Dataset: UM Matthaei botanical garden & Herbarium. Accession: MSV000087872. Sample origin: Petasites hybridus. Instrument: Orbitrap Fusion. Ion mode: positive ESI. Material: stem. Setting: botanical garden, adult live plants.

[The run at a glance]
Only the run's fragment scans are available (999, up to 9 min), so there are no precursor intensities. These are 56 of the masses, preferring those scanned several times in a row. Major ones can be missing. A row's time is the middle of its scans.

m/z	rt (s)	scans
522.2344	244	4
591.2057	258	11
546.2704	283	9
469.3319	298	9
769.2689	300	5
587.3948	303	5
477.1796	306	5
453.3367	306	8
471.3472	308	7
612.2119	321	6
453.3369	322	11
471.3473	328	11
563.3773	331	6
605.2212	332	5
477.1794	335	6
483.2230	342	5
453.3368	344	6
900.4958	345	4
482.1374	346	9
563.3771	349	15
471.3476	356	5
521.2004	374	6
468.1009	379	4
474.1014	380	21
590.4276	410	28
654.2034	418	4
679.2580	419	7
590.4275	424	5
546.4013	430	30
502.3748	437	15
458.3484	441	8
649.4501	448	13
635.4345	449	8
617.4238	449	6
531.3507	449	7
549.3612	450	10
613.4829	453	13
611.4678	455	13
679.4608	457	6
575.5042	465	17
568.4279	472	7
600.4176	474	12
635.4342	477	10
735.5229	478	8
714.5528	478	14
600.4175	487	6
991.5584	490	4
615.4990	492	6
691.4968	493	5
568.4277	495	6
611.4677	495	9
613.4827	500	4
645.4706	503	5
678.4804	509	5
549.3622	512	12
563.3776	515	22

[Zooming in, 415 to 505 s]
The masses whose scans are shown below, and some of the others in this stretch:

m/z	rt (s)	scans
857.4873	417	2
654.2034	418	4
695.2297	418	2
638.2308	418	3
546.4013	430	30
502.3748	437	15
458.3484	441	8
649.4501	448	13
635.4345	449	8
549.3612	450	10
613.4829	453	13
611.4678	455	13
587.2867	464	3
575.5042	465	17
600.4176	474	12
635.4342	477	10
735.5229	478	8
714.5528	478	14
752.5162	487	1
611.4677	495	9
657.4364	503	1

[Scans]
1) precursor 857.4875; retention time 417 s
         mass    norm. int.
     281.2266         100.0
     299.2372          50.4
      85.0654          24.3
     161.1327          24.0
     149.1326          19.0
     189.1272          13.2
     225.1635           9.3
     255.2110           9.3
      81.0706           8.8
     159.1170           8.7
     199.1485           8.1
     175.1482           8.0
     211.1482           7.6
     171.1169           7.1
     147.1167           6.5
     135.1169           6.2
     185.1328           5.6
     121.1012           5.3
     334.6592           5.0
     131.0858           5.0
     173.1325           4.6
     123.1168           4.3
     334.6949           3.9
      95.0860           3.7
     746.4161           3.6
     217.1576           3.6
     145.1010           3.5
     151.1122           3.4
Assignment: Likely formula C44H72O16 ([M+H]+, ion C44H73O16+). A better scan would help confirm this.
Peak formulas, by exact mass:
81.0706 C6H9+
85.0654 C5H9O+
121.1012 C9H13+
123.1168 C9H15+
131.0858 C10H11+
135.1169 C10H15+
147.1167 C11H15+
149.1326 C11H17+
159.1170 C12H15+
161.1327 C12H17+
171.1169 C13H15+
173.1325 C13H17+
175.1482 C13H19+
185.1328 C14H17+
189.1272 C13H17O+
199.1485 C15H19+
211.1482 C16H19+
225.1635 C17H21+
255.2110 C19H27+
281.2266 C21H29+
299.2372 C21H31O+

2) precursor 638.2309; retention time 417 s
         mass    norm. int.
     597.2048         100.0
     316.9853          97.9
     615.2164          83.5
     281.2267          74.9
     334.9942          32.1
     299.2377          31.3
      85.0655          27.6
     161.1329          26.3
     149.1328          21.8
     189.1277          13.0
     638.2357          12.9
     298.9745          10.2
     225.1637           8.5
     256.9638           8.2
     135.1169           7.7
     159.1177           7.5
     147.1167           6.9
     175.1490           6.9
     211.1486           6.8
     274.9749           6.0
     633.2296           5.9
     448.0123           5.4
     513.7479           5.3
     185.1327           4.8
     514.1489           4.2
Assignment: Fragments with one fitting formula: 161.1329 C12H17+, 159.1177 C12H15+, 149.1328 C11H17+, 147.1167 C11H15+, 135.1169 C10H15+, 85.0655 C5H9O+.

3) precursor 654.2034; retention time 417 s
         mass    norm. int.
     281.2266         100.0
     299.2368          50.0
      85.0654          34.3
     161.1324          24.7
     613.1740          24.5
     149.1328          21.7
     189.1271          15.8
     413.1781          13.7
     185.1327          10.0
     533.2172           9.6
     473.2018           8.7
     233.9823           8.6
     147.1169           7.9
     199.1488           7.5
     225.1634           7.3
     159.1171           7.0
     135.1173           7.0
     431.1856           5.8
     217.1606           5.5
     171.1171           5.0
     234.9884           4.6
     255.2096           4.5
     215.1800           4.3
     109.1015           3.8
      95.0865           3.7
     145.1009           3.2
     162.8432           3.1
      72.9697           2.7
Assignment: Fragments with one fitting formula: 171.1171 C13H15+, 161.1324 C12H17+, 159.1171 C12H15+, 149.1328 C11H17+, 147.1169 C11H15+, 135.1173 C10H15+, 85.0654 C5H9O+.

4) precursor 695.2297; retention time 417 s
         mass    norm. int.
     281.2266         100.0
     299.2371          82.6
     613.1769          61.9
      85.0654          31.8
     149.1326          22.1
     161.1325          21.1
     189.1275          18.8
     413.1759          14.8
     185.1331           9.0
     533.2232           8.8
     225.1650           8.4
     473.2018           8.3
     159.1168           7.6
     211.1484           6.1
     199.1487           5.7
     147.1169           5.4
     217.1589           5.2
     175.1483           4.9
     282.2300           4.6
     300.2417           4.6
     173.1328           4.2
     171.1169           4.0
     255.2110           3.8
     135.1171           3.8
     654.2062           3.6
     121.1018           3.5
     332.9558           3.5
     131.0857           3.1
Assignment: Formula candidates: C31H39N2O16+, score 0.16. Fragments with one fitting formula: 161.1325 C12H17+, 159.1168 C12H15+, 149.1326 C11H17+, 147.1169 C11H15+, 85.0654 C5H9O+.

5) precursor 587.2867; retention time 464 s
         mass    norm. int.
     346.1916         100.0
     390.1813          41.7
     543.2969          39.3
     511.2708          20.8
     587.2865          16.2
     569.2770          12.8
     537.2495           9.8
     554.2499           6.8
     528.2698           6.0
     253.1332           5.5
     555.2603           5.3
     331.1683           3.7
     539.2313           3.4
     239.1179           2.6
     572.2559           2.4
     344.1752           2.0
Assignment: Likely formula C33H38N4O6 ([M+H]+, ion C33H39N4O6+). Likely class: Tetrapyrroles and derivatives.
Peak formulas, by exact mass:
253.1332 C16H17N2O+
346.1916 C22H24N3O+
390.1813 C23H24N3O3+
511.2708 C31H35N4O3+ (C2H4O3 lost)
537.2495 C32H33N4O4+
543.2969 C32H39N4O4+ (CO2 lost)
555.2603 C32H35N4O5+ (CH4O lost)
569.2770 C33H37N4O5+ (H2O lost)
587.2865 precursor

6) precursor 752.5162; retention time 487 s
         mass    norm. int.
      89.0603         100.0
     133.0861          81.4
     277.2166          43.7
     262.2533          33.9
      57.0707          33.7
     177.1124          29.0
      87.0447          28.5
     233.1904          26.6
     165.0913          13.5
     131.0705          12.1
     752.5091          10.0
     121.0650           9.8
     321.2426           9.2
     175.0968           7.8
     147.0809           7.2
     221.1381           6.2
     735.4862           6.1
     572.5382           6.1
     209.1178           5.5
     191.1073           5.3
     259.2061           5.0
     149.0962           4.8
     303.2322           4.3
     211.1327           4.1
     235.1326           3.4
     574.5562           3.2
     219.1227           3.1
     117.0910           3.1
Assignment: Composition C38H74NO13+; not identified further.
Peak formulas, by exact mass:
57.0707 C4H9+
87.0447 C4H7O2+
89.0603 C4H9O2+
121.0650 C8H9O+
131.0705 C6H11O3+
133.0861 C6H13O3+
147.0809 C10H11O+
149.0962 C10H13O+
165.0913 C10H13O2+
175.0968 C8H15O4+
177.1124 C8H17O4+
191.1073 C12H15O2+
209.1178 C12H17O3+
211.1327 C12H19O3+
221.1381 C10H21O5+
233.1904 C16H25O+
259.2061 C18H27O+
262.2533 C18H32N+
277.2166 C18H29O2+
303.2322 C20H31O2+
321.2426 C20H33O3+
735.4862 C38H71O13+ (NH3 lost)
752.5091 precursor

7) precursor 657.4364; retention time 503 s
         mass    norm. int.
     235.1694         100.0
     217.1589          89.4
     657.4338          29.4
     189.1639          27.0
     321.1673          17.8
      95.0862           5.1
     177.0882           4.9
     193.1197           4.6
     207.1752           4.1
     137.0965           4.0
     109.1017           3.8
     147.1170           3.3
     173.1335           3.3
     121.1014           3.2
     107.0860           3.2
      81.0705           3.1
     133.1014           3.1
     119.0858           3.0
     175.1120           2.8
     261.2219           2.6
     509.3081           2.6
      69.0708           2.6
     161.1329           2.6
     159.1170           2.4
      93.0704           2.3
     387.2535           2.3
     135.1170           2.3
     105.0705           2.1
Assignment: Formula candidates: C37H62NaO8+, score 0.10. Fragments with one fitting formula: 95.0862 C7H11+.

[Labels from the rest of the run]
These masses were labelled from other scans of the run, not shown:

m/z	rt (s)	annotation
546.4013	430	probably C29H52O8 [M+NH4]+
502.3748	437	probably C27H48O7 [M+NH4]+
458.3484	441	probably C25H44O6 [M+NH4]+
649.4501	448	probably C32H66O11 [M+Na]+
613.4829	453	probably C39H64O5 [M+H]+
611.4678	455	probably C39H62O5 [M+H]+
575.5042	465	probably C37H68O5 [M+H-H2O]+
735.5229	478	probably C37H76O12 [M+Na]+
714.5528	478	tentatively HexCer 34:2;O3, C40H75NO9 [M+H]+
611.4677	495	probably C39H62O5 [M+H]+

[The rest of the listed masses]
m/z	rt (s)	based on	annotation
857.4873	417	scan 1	probably C44H72O16 [M+H]+
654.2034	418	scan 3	not assigned
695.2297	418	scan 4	not assigned
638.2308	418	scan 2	not assigned
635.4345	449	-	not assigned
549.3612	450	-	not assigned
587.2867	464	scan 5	probably C33H38N4O6 [M+H]+
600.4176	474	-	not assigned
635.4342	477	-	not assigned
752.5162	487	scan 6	C38H74NO13+, in a PEG-type series, so probably a contaminant
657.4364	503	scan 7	not assigned